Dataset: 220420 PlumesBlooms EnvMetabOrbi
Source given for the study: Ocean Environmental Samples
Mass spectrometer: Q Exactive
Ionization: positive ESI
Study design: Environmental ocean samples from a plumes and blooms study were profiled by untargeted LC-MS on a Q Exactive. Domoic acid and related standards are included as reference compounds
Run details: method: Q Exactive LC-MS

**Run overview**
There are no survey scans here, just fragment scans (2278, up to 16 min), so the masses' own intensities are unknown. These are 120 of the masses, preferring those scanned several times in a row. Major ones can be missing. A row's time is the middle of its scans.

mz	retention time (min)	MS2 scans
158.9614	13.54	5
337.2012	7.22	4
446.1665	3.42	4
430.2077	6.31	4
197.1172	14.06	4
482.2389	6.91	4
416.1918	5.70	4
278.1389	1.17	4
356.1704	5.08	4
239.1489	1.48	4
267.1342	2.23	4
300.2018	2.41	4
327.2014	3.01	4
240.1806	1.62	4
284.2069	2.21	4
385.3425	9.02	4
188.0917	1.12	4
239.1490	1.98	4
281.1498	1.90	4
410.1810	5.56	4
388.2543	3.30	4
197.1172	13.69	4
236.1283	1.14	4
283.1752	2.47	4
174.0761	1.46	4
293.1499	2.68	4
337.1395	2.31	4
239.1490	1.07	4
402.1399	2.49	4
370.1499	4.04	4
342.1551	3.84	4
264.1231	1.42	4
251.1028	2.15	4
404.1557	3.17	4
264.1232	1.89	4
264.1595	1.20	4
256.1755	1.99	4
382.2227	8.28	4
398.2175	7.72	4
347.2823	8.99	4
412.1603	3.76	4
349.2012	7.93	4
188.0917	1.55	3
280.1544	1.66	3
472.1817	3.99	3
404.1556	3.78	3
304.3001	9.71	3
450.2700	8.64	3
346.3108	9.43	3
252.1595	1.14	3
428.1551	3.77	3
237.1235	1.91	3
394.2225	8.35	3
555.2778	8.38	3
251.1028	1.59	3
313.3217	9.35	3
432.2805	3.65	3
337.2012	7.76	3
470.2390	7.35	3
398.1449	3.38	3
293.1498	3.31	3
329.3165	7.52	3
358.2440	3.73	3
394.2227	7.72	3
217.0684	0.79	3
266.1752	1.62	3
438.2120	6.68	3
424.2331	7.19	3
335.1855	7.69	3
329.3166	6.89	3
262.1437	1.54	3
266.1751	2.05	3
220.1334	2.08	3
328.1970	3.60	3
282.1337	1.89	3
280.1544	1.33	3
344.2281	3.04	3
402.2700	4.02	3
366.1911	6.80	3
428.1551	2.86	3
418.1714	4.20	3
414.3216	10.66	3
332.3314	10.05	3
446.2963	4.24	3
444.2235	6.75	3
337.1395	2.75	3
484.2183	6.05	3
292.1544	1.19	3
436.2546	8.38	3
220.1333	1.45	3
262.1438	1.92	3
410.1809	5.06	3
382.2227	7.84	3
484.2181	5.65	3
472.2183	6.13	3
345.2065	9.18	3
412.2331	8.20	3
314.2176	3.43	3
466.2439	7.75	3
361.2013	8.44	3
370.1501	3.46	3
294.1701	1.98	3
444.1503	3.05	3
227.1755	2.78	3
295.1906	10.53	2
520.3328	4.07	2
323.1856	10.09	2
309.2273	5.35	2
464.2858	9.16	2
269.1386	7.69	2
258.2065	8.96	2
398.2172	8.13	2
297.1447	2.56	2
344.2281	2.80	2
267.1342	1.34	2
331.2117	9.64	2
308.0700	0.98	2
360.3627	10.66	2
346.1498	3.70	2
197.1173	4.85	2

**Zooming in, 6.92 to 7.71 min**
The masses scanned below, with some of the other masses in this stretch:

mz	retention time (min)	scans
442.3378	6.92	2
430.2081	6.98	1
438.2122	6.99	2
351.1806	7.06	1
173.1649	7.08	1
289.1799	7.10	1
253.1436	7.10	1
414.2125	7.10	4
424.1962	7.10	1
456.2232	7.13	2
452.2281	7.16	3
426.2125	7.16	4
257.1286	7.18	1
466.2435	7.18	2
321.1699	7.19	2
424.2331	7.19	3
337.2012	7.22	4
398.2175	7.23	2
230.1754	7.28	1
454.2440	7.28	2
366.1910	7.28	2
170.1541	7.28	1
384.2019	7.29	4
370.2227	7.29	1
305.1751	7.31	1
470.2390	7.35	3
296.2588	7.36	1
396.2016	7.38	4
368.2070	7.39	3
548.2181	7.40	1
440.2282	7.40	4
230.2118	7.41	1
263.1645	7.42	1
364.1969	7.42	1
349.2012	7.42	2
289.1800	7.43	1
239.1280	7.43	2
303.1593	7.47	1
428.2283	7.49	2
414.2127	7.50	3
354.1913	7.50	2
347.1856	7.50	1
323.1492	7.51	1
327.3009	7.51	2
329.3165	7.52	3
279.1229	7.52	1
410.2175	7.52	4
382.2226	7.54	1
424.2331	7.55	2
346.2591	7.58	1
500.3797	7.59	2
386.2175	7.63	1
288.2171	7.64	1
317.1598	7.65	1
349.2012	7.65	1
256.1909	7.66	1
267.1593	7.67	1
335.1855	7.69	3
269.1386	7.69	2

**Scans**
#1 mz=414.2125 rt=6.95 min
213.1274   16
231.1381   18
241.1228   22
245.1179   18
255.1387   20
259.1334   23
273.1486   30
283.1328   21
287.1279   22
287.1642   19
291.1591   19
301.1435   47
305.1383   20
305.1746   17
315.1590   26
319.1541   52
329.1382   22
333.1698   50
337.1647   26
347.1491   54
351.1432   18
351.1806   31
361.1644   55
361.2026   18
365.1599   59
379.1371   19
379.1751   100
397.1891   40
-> C20H32NO8+; most likely C20H28O8 as [M+NH4]+. No structure assigned.
Annotated peaks:
213.1274 C15H17O+
231.1381 C15H19O2+
255.1387 C17H19O2+
273.1486 C17H21O3+
283.1328 C18H19O3+
287.1279 C17H19O4+
287.1642 C18H23O3+
291.1591 C17H23O4+
301.1435 C18H21O4+
305.1383 C17H21O5+
305.1746 C18H25O4+
315.1590 C19H23O4+
319.1541 C18H23O5+
329.1382 C19H21O5+
333.1698 C19H25O5+
337.1647 C18H25O6+ (C2H7NO2 lost)
347.1491 C19H23O6+
351.1432 C18H23O7+
351.1806 C19H27O6+ (CH5NO2 lost)
361.1644 C20H25O6+ (2 H2O + NH3 lost)
365.1599 C19H25O7+
379.1751 C20H27O7+ (H2O + NH3 lost)

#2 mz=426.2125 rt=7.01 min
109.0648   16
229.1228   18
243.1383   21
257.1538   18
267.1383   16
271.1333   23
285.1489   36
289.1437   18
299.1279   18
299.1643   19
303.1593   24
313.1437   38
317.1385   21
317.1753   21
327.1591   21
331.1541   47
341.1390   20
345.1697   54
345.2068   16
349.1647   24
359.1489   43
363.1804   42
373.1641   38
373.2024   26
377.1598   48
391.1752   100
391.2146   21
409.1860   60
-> C21H32NO8+; most likely C21H28O8 as [M+NH4]+. No structure assigned.
Annotated peaks:
109.0648 C7H9O+
229.1228 C15H17O2+
243.1383 C16H19O2+
257.1538 C17H21O2+
267.1383 C18H19O2+
285.1489 C18H21O3+
289.1437 C17H21O4+
299.1279 C18H19O4+
299.1643 C19H23O3+
303.1593 C18H23O4+
313.1437 C19H21O4+
317.1385 C18H21O5+
317.1753 C19H25O4+
327.1591 C20H23O4+
331.1541 C19H23O5+
341.1390 C20H21O5+
345.1697 C20H25O5+
349.1647 C19H25O6+ (C2H7NO2 lost)
359.1489 C20H23O6+
363.1804 C20H27O6+ (CH5NO2 lost)
373.1641 C21H25O6+ (2 H2O + NH3 lost)
377.1598 C20H25O7+
391.1752 C21H27O7+ (H2O + NH3 lost)
409.1860 C21H29O8+ (NH3 lost)

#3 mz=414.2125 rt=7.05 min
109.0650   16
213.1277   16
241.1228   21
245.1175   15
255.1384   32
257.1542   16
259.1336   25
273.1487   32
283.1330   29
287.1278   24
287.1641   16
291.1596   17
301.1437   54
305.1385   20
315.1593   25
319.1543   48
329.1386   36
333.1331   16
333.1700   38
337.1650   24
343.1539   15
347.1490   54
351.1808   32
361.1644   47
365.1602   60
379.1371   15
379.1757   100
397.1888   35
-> C20H32NO8+; most likely C20H28O8 as [M+NH4]+. No structure assigned.
Annotated peaks:
109.0650 C7H9O+
213.1277 C15H17O+
255.1384 C17H19O2+
257.1542 C17H21O2+
273.1487 C17H21O3+
283.1330 C18H19O3+
287.1278 C17H19O4+
287.1641 C18H23O3+
291.1596 C17H23O4+
301.1437 C18H21O4+
305.1385 C17H21O5+
315.1593 C19H23O4+
319.1543 C18H23O5+
329.1386 C19H21O5+
333.1331 C18H21O6+
333.1700 C19H25O5+
337.1650 C18H25O6+ (C2H7NO2 lost)
343.1539 C20H23O5+
347.1490 C19H23O6+
351.1808 C19H27O6+ (CH5NO2 lost)
361.1644 C20H25O6+ (2 H2O + NH3 lost)
365.1602 C19H25O7+
379.1757 C20H27O7+ (H2O + NH3 lost)

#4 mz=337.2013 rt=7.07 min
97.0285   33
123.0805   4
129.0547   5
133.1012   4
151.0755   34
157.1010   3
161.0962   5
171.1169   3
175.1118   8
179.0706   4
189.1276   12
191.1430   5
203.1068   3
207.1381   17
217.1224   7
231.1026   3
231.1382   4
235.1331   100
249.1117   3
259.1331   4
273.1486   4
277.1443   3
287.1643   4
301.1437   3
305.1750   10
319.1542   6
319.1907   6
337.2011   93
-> Composition C19H29O5+; not identified further.
Annotated peaks:
97.0285 C5H5O2+
123.0805 C8H11O+
129.0547 C6H9O3+
151.0755 C9H11O2+
161.0962 C11H13O+
175.1118 C12H15O+
189.1276 C13H17O+
191.1430 C13H19O+
207.1381 C13H19O2+
217.1224 C14H17O2+
231.1382 C15H19O2+
235.1331 C14H19O3+
259.1331 C16H19O3+
273.1486 C17H21O3+
305.1750 C18H25O4+ (CH4O lost)
319.1907 C19H27O4+ (H2O lost)
337.2011 C19H29O5+ precursor

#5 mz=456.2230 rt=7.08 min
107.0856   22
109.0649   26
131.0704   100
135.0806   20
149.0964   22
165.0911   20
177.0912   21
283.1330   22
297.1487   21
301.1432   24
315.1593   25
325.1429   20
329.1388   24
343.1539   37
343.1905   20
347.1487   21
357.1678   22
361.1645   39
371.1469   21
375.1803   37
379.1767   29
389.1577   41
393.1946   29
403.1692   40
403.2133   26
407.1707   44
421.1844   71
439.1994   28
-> C22H34NO9+; most likely C22H30O9 as [M+NH4]+. No structure assigned.
Annotated peaks:
107.0856 C8H11+
109.0649 C7H9O+
131.0704 C6H11O3+
135.0806 C9H11O+
149.0964 C10H13O+
165.0911 C10H13O2+
177.0912 C11H13O2+
297.1487 C19H21O3+
315.1593 C19H23O4+
325.1429 C20H21O4+
329.1388 C19H21O5+
343.1539 C20H23O5+
343.1905 C21H27O4+
347.1487 C19H23O6+
361.1645 C20H25O6+
375.1803 C21H27O6+
379.1767 C20H27O7+ (C2H7NO2 lost)
407.1707 C21H27O8+

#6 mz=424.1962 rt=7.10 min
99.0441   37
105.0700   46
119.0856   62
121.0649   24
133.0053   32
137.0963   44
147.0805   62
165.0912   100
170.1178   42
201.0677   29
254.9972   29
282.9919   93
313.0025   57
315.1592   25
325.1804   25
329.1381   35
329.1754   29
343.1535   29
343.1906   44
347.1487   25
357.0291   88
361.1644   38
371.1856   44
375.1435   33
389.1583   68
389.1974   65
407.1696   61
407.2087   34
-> Composition C21H30NO8+; not identified further.
Annotated peaks:
99.0441 C5H7O2+
105.0700 C8H9+
119.0856 C9H11+
121.0649 C8H9O+
137.0963 C9H13O+
147.0805 C10H11O+
165.0912 C10H13O2+
170.1178 C9H16NO2+
315.1592 C19H23O4+
329.1381 C19H21O5+
329.1754 C20H25O4+ (CH5NO4 lost)
343.1535 C20H23O5+
347.1487 C19H23O6+ (C2H7NO2 lost)
361.1644 C20H25O6+ (CH5NO2 lost)
375.1435 C20H23O7+
407.1696 C21H27O8+ (NH3 lost)

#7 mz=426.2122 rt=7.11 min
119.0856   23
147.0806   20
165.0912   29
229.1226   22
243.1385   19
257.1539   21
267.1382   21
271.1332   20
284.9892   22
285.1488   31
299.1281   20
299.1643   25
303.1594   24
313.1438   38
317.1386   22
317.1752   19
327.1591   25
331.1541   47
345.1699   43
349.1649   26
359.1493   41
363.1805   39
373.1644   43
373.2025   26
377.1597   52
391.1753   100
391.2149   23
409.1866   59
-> C21H32NO8+; most likely C21H28O8 as [M+NH4]+. No structure assigned.
Annotated peaks:
119.0856 C9H11+
147.0806 C10H11O+
165.0912 C10H13O2+
229.1226 C15H17O2+
243.1385 C16H19O2+
257.1539 C17H21O2+
267.1382 C18H19O2+
285.1488 C18H21O3+
299.1281 C18H19O4+
299.1643 C19H23O3+
303.1594 C18H23O4+
313.1438 C19H21O4+
317.1386 C18H21O5+
317.1752 C19H25O4+
327.1591 C20H23O4+
331.1541 C19H23O5+
345.1699 C20H25O5+
349.1649 C19H25O6+ (C2H7NO2 lost)
359.1493 C20H23O6+
363.1805 C20H27O6+ (CH5NO2 lost)
373.1644 C21H25O6+ (2 H2O + NH3 lost)
377.1597 C20H25O7+
391.1753 C21H27O7+ (H2O + NH3 lost)
409.1866 C21H29O8+ (NH3 lost)

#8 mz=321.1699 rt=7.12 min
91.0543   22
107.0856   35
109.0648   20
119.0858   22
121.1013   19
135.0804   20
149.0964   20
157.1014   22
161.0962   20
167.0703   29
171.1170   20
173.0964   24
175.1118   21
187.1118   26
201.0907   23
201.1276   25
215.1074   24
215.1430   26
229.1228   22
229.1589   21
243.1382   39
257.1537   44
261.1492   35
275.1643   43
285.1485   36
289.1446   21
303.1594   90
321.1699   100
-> Composition C18H25O5+; not identified further.
Annotated peaks:
91.0543 C7H7+
107.0856 C8H11+
109.0648 C7H9O+
119.0858 C9H11+
121.1013 C9H13+
135.0804 C9H11O+
149.0964 C10H13O+
157.1014 C12H13+
161.0962 C11H13O+
167.0703 C9H11O3+
171.1170 C13H15+
173.0964 C12H13O+
175.1118 C12H15O+
187.1118 C13H15O+
201.0907 C13H13O2+
201.1276 C14H17O+
215.1074 C14H15O2+
215.1430 C15H19O+
229.1228 C15H17O2+ (C3H8O3 lost)
229.1589 C16H21O+ (C2H4O4 lost)
243.1382 C16H19O2+ (C2H6O3 lost)
257.1537 C17H21O2+ (CH2O2 + H2O lost)
261.1492 C16H21O3+ (C2H4O2 lost)
275.1643 C17H23O3+ (CH2O2 lost)
285.1485 C18H21O3+ (2 H2O lost)
289.1446 C17H21O4+ (CH4O lost)
303.1594 C18H23O4+ (H2O lost)
321.1699 C18H25O5+ precursor

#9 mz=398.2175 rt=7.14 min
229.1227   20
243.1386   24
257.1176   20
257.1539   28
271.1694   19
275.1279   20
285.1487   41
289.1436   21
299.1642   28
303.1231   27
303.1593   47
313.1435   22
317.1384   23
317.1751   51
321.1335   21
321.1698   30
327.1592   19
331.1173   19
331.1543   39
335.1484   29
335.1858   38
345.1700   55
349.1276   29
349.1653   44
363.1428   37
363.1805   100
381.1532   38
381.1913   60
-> C20H32NO7+; most likely C20H28O7 as [M+NH4]+. No structure assigned.
Annotated peaks:
257.1539 C17H21O2+
271.1694 C18H23O2+
285.1487 C18H21O3+
289.1436 C17H21O4+
299.1642 C19H23O3+
303.1231 C17H19O5+
303.1593 C18H23O4+
313.1435 C19H21O4+
317.1384 C18H21O5+
317.1751 C19H25O4+
321.1335 C17H21O6+
321.1698 C18H25O5+ (C2H7NO2 lost)
327.1592 C20H23O4+
331.1543 C19H23O5+
335.1484 C18H23O6+
335.1858 C19H27O5+ (CH5NO2 lost)
345.1700 C20H25O5+ (2 H2O + NH3 lost)
349.1653 C19H25O6+
363.1805 C20H27O6+ (H2O + NH3 lost)
381.1913 C20H29O7+ (NH3 lost)

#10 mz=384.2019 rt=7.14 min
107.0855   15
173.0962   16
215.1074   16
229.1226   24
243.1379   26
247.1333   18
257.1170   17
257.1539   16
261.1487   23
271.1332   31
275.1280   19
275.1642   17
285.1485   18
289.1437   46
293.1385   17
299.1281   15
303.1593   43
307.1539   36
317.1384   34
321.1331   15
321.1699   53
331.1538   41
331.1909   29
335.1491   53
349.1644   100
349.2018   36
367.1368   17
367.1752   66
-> C19H30NO7+; most likely C19H26O7 as [M+NH4]+. No structure assigned.
Annotated peaks:
107.0855 C8H11+
173.0962 C12H13O+
243.1379 C16H19O2+
247.1333 C15H19O3+
257.1170 C16H17O3+
257.1539 C17H21O2+
261.1487 C16H21O3+
271.1332 C17H19O3+
275.1280 C16H19O4+
275.1642 C17H23O3+
285.1485 C18H21O3+
289.1437 C17H21O4+
293.1385 C16H21O5+ (C3H9NO2 lost)
299.1281 C18H19O4+
303.1593 C18H23O4+
307.1539 C17H23O5+ (C2H7NO2 lost)
317.1384 C18H21O5+
321.1331 C17H21O6+
321.1699 C18H25O5+ (CH5NO2 lost)
331.1538 C19H23O5+ (2 H2O + NH3 lost)
335.1491 C18H23O6+
349.1644 C19H25O6+ (H2O + NH3 lost)
367.1752 C19H27O7+ (NH3 lost)

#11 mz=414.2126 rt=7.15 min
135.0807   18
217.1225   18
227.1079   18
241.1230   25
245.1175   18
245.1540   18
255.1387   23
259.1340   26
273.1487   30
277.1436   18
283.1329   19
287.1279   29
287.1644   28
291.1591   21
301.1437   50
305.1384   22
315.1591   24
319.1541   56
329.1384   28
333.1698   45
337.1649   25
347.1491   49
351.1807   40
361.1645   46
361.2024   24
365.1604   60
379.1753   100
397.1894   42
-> C20H32NO8+; most likely C20H28O8 as [M+NH4]+. No structure assigned.
Annotated peaks:
135.0807 C9H11O+
217.1225 C14H17O2+
245.1540 C16H21O2+
255.1387 C17H19O2+
273.1487 C17H21O3+
277.1436 C16H21O4+
283.1329 C18H19O3+
287.1279 C17H19O4+
287.1644 C18H23O3+
291.1591 C17H23O4+
301.1437 C18H21O4+
305.1384 C17H21O5+
315.1591 C19H23O4+
319.1541 C18H23O5+
329.1384 C19H21O5+
333.1698 C19H25O5+
337.1649 C18H25O6+ (C2H7NO2 lost)
347.1491 C19H23O6+
351.1807 C19H27O6+ (CH5NO2 lost)
361.1645 C20H25O6+ (2 H2O + NH3 lost)
365.1604 C19H25O7+
379.1753 C20H27O7+ (H2O + NH3 lost)

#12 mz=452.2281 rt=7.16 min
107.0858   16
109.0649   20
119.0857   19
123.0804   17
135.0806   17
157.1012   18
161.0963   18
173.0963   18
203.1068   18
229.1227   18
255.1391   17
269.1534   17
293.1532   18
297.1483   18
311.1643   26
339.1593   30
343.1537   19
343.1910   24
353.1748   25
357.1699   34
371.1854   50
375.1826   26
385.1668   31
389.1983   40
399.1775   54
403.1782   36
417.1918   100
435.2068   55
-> C23H34NO8+; most likely C23H30O8 as [M+NH4]+. No structure assigned.
Annotated peaks:
107.0858 C8H11+
109.0649 C7H9O+
119.0857 C9H11+
123.0804 C8H11O+
135.0806 C9H11O+
157.1012 C12H13+
161.0963 C11H13O+
173.0963 C12H13O+
203.1068 C13H15O2+
229.1227 C15H17O2+
255.1391 C17H19O2+
269.1534 C18H21O2+
293.1532 C20H21O2+
311.1643 C20H23O3+
339.1593 C21H23O4+
343.1537 C20H23O5+
343.1910 C21H27O4+
353.1748 C22H25O4+
357.1699 C21H25O5+
371.1854 C22H27O5+
417.1918 C23H29O7+ (H2O + NH3 lost)

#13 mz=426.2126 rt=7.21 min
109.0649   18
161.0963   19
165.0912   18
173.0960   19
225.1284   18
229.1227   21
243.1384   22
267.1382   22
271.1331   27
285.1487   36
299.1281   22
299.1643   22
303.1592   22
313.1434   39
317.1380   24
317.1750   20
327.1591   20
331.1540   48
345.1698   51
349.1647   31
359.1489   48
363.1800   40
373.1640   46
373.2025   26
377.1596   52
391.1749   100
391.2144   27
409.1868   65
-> C21H32NO8+; most likely C21H28O8 as [M+NH4]+. No structure assigned.
Annotated peaks:
109.0649 C7H9O+
161.0963 C11H13O+
165.0912 C10H13O2+
173.0960 C12H13O+
225.1284 C16H17O+
229.1227 C15H17O2+
243.1384 C16H19O2+
267.1382 C18H19O2+
285.1487 C18H21O3+
299.1281 C18H19O4+
299.1643 C19H23O3+
303.1592 C18H23O4+
313.1434 C19H21O4+
317.1380 C18H21O5+
317.1750 C19H25O4+
327.1591 C20H23O4+
331.1540 C19H23O5+
345.1698 C20H25O5+
349.1647 C19H25O6+ (C2H7NO2 lost)
359.1489 C20H23O6+
363.1800 C20H27O6+ (CH5NO2 lost)
373.1640 C21H25O6+ (2 H2O + NH3 lost)
377.1596 C20H25O7+
391.1749 C21H27O7+ (H2O + NH3 lost)
409.1868 C21H29O8+ (NH3 lost)

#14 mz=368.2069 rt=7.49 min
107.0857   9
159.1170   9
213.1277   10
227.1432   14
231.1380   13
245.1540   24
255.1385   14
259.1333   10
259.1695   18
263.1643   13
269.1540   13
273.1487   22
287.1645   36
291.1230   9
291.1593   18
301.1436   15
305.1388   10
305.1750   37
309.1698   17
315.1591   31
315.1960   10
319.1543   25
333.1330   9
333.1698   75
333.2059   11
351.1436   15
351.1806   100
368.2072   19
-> C19H30NO6+; most likely C19H26O6 as [M+NH4]+. No structure assigned.
Annotated peaks:
107.0857 C8H11+
159.1170 C12H15+
227.1432 C16H19O+
231.1380 C15H19O2+
245.1540 C16H21O2+
255.1385 C17H19O2+
259.1333 C16H19O3+
259.1695 C17H23O2+
263.1643 C16H23O3+
269.1540 C18H21O2+
273.1487 C17H21O3+
287.1645 C18H23O3+
291.1230 C16H19O5+
291.1593 C17H23O4+ (C2H7NO2 lost)
301.1436 C18H21O4+
305.1388 C17H21O5+
305.1750 C18H25O4+ (CH5NO2 lost)
309.1698 C17H25O5+ (C2H5NO lost)
315.1591 C19H23O4+ (2 H2O + NH3 lost)
319.1543 C18H23O5+
333.1698 C19H25O5+ (H2O + NH3 lost)
351.1806 C19H27O6+ (NH3 lost)
368.2072 C19H30NO6+ precursor

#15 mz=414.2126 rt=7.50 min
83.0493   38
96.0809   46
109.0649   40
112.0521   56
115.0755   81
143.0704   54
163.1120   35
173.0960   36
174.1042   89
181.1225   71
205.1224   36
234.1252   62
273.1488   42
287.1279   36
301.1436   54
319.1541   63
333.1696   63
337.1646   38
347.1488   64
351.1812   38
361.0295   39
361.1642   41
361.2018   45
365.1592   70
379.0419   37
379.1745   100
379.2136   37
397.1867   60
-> Composition C20H32NO8+; not identified further.
Annotated peaks:
83.0493 C5H7O+
109.0649 C7H9O+
115.0755 C6H11O2+
143.0704 C7H11O3+
163.1120 C11H15O+
173.0960 C12H13O+
174.1042 C12H14O+•
181.1225 C11H17O2+
205.1224 C13H17O2+
234.1252 C14H18O3+•
273.1488 C17H21O3+
287.1279 C17H19O4+
301.1436 C18H21O4+
319.1541 C18H23O5+
333.1696 C19H25O5+
337.1646 C18H25O6+ (C2H7NO2 lost)
347.1488 C19H23O6+
351.1812 C19H27O6+ (CH5NO2 lost)
361.1642 C20H25O6+ (2 H2O + NH3 lost)
365.1592 C19H25O7+
379.1745 C20H27O7+ (H2O + NH3 lost)
397.1867 C20H29O8+ (NH3 lost)

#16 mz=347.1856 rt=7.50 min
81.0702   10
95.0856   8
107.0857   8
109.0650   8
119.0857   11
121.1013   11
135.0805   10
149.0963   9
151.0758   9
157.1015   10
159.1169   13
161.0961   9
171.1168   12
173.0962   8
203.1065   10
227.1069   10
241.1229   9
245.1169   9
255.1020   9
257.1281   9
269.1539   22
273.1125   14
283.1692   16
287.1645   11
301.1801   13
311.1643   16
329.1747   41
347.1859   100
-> Composition C20H27O5+; not identified further.
Annotated peaks:
81.0702 C6H9+
95.0856 C7H11+
107.0857 C8H11+
109.0650 C7H9O+
119.0857 C9H11+
121.1013 C9H13+
135.0805 C9H11O+
149.0963 C10H13O+
151.0758 C9H11O2+
157.1015 C12H13+
159.1169 C12H15+
161.0961 C11H13O+
171.1168 C13H15+
173.0962 C12H13O+
203.1065 C13H15O2+
227.1069 C15H15O2+
241.1229 C16H17O2+
245.1169 C15H17O3+
269.1539 C18H21O2+ (C2H6O3 lost)
273.1125 C16H17O4+ (C4H10O lost)
283.1692 C19H23O2+ (CH2O2 + H2O lost)
287.1645 C18H23O3+ (C2H4O2 lost)
301.1801 C19H25O3+ (CH2O2 lost)
311.1643 C20H23O3+ (2 H2O lost)
329.1747 C20H25O4+ (H2O lost)
347.1859 C20H27O5+ precursor

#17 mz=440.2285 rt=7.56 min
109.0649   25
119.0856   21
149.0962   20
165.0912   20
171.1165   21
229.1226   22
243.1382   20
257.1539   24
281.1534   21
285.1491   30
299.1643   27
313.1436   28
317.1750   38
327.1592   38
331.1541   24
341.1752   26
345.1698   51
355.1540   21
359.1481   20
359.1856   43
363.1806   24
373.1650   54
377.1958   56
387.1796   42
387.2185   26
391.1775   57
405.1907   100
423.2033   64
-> C22H34NO8+; most likely C22H30O8 as [M+NH4]+. No structure assigned.
Annotated peaks:
109.0649 C7H9O+
119.0856 C9H11+
149.0962 C10H13O+
165.0912 C10H13O2+
171.1165 C13H15+
229.1226 C15H17O2+
243.1382 C16H19O2+
257.1539 C17H21O2+
281.1534 C19H21O2+
299.1643 C19H23O3+
313.1436 C19H21O4+
317.1750 C19H25O4+
327.1592 C20H23O4+
331.1541 C19H23O5+
341.1752 C21H25O4+
345.1698 C20H25O5+
355.1540 C21H23O5+
359.1481 C20H23O6+
359.1856 C21H27O5+
363.1806 C20H27O6+ (C2H7NO2 lost)
373.1650 C21H25O6+
377.1958 C21H29O6+ (CH5NO2 lost)
387.1796 C22H27O6+ (2 H2O + NH3 lost)
405.1907 C22H29O7+ (H2O + NH3 lost)

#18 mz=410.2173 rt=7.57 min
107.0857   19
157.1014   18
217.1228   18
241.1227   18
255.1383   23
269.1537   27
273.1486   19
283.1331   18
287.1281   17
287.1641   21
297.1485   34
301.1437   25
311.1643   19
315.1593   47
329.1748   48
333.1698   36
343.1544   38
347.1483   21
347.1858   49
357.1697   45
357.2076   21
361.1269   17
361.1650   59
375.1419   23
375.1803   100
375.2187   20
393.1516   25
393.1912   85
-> C21H32NO7+; most likely C21H28O7 as [M+NH4]+. No structure assigned.
Annotated peaks:
107.0857 C8H11+
157.1014 C12H13+
217.1228 C14H17O2+
269.1537 C18H21O2+
273.1486 C17H21O3+
283.1331 C18H19O3+
287.1641 C18H23O3+
297.1485 C19H21O3+
301.1437 C18H21O4+
311.1643 C20H23O3+
315.1593 C19H23O4+
329.1748 C20H25O4+
333.1698 C19H25O5+ (C2H7NO2 lost)
343.1544 C20H23O5+
347.1483 C19H23O6+
347.1858 C20H27O5+ (CH5NO2 lost)
357.1697 C21H25O5+ (2 H2O + NH3 lost)
361.1650 C20H25O6+
375.1803 C21H27O6+ (H2O + NH3 lost)
393.1912 C21H29O7+ (NH3 lost)

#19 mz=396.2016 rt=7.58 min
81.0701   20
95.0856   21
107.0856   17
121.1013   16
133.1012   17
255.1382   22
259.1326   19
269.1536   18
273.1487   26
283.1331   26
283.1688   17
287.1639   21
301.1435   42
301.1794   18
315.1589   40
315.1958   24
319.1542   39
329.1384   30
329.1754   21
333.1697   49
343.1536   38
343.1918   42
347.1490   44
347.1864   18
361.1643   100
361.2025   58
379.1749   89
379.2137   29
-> C20H30NO7+; most likely C20H26O7 as [M+NH4]+. No structure assigned.
Annotated peaks:
81.0701 C6H9+
95.0856 C7H11+
107.0856 C8H11+
121.1013 C9H13+
133.1012 C10H13+
255.1382 C17H19O2+
259.1326 C16H19O3+
269.1536 C18H21O2+
273.1487 C17H21O3+
283.1331 C18H19O3+
283.1688 C19H23O2+
287.1639 C18H23O3+
301.1435 C18H21O4+
301.1794 C19H25O3+ (CH5NO4 lost)
315.1589 C19H23O4+
319.1542 C18H23O5+ (C2H7NO2 lost)
329.1384 C19H21O5+
333.1697 C19H25O5+ (CH5NO2 lost)
343.1536 C20H23O5+ (2 H2O + NH3 lost)
347.1490 C19H23O6+
361.1643 C20H25O6+ (H2O + NH3 lost)
379.1749 C20H27O7+ (NH3 lost)

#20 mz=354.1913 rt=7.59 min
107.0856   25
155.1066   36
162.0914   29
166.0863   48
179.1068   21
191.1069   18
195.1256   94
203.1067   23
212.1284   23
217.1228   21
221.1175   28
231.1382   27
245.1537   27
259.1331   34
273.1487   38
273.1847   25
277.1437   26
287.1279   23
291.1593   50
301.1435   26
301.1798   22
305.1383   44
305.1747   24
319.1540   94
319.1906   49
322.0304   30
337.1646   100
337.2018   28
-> Composition C18H28NO6+; not identified further.
Annotated peaks:
107.0856 C8H11+
155.1066 C9H15O2+
162.0914 C10H12NO+
166.0863 C9H12NO2+
179.1068 C11H15O2+
191.1069 C12H15O2+
195.1256 C11H17NO2+•
203.1067 C13H15O2+
212.1284 C11H18NO3+
217.1228 C14H17O2+
221.1175 C13H17O3+
231.1382 C15H19O2+
245.1537 C16H21O2+
259.1331 C16H19O3+
273.1487 C17H21O3+
277.1437 C16H21O4+ (C2H7NO2 lost)
287.1279 C17H19O4+
291.1593 C17H23O4+ (CH5NO2 lost)
301.1435 C18H21O4+ (2 H2O + NH3 lost)
305.1383 C17H21O5+
319.1540 C18H23O5+ (H2O + NH3 lost)
337.1646 C18H25O6+ (NH3 lost)

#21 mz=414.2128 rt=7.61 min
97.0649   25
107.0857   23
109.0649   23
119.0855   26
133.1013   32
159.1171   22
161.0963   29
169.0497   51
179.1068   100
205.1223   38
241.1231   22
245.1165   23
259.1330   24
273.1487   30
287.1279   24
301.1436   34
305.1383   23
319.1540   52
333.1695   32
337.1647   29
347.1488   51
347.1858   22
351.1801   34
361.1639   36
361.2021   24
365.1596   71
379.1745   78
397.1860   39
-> C20H32NO8+; most likely C20H28O8 as [M+NH4]+. No structure assigned.
Annotated peaks:
97.0649 C6H9O+
107.0857 C8H11+
109.0649 C7H9O+
119.0855 C9H11+
133.1013 C10H13+
159.1171 C12H15+
161.0963 C11H13O+
169.0497 C8H9O4+
179.1068 C11H15O2+
205.1223 C13H17O2+
273.1487 C17H21O3+
287.1279 C17H19O4+
301.1436 C18H21O4+
305.1383 C17H21O5+
319.1540 C18H23O5+
333.1695 C19H25O5+
337.1647 C18H25O6+ (C2H7NO2 lost)
347.1488 C19H23O6+
351.1801 C19H27O6+ (CH5NO2 lost)
361.1639 C20H25O6+ (2 H2O + NH3 lost)
365.1596 C19H25O7+
379.1745 C20H27O7+ (H2O + NH3 lost)
397.1860 C20H29O8+ (NH3 lost)

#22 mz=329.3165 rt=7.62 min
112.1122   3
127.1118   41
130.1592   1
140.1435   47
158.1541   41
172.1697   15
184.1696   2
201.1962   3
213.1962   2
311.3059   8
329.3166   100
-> C19H41N2O2+; most likely C19H40N2O2 as [M+H]+. No structure assigned.
Annotated peaks:
112.1122 C7H14N+
127.1118 C8H15O+
140.1435 C9H18N+
158.1541 C9H20NO+
172.1697 C10H22NO+
184.1696 C11H22NO+
201.1962 C11H25N2O+
213.1962 C12H25N2O+
311.3059 C19H39N2O+ (H2O lost)
329.3166 C19H41N2O2+ precursor

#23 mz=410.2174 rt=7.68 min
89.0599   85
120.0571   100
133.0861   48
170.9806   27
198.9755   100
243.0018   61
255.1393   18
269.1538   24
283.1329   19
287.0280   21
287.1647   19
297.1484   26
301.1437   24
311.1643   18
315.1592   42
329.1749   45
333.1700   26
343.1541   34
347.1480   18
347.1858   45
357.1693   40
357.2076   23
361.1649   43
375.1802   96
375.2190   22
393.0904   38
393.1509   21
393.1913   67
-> Composition C21H32NO7+; not identified further.
Annotated peaks:
89.0599 C4H9O2+
120.0571 C8H8O+•
133.0861 C6H13O3+
269.1538 C18H21O2+
283.1329 C18H19O3+
287.1647 C18H23O3+
297.1484 C19H21O3+
301.1437 C18H21O4+
311.1643 C20H23O3+
315.1592 C19H23O4+
329.1749 C20H25O4+
333.1700 C19H25O5+ (C2H7NO2 lost)
343.1541 C20H23O5+
347.1858 C20H27O5+ (CH5NO2 lost)
357.1693 C21H25O5+ (2 H2O + NH3 lost)
361.1649 C20H25O6+
375.1802 C21H27O6+ (H2O + NH3 lost)
393.1913 C21H29O7+ (NH3 lost)

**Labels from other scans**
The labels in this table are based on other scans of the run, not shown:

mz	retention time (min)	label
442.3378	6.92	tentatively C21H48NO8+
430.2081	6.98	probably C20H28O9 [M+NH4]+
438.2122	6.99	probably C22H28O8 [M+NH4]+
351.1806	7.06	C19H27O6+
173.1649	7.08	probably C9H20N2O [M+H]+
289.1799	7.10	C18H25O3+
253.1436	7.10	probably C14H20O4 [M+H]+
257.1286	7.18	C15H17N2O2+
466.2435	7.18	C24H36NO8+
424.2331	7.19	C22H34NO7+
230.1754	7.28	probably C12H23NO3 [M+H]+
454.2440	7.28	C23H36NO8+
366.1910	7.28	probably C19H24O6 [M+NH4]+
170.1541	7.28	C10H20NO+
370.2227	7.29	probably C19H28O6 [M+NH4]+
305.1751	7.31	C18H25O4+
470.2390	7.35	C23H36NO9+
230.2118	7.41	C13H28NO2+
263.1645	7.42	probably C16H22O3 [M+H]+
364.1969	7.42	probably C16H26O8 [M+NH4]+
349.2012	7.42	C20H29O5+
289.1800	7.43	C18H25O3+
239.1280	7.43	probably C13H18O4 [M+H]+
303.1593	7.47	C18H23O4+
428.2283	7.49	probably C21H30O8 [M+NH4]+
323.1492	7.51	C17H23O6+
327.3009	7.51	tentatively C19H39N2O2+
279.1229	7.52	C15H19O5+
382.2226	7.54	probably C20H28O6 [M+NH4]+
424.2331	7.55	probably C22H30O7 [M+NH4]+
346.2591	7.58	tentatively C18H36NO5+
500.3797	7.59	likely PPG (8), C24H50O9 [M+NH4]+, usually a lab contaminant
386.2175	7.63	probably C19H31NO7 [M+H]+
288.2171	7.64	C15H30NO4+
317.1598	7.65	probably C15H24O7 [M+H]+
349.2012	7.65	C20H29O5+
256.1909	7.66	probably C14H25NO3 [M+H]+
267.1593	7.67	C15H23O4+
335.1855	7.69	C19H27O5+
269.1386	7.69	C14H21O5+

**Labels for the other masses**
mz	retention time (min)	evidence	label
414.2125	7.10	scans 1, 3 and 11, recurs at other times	probably C20H28O8 [M+NH4]+ (perhaps background, or a peak's tail)
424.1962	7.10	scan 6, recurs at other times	C21H30NO8+ (perhaps background, or a peak's tail)
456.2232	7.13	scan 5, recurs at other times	probably C22H30O9 [M+NH4]+ (perhaps background, or a peak's tail)
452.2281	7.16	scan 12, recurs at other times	probably C23H30O8 [M+NH4]+ (perhaps background, or a peak's tail)
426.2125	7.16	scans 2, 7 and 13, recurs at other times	probably C21H28O8 [M+NH4]+ (perhaps background, or a peak's tail)
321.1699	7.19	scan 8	C18H25O5+
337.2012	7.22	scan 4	C19H29O5+
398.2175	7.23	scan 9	probably C20H28O7 [M+NH4]+
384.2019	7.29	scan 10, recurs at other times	probably C19H26O7 [M+NH4]+ (perhaps background, or a peak's tail)
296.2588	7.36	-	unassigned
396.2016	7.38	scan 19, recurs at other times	probably C20H26O7 [M+NH4]+ (perhaps background, or a peak's tail)
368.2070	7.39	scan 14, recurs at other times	probably C19H26O6 [M+NH4]+ (perhaps background, or a peak's tail)
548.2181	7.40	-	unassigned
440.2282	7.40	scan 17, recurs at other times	probably C22H30O8 [M+NH4]+ (perhaps background, or a peak's tail)
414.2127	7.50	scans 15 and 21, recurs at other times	probably C20H28O8 [M+NH4]+ (perhaps background, or a peak's tail)
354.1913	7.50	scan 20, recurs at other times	C18H28NO6+ (perhaps background, or a peak's tail)
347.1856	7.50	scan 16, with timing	probably [M+H-H2O]+ of the molecule that gives 382.2226 (C20H28O6)
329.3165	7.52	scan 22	probably C19H40N2O2 [M+H]+
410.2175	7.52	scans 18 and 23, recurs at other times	probably C21H28O7 [M+NH4]+ (perhaps background, or a peak's tail)

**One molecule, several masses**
- At 7.54 min, 2 masses probably come from one molecule, C20H28O6: 382.2226 [M+NH4]+ and 347.1856 [M+H-H2O]+.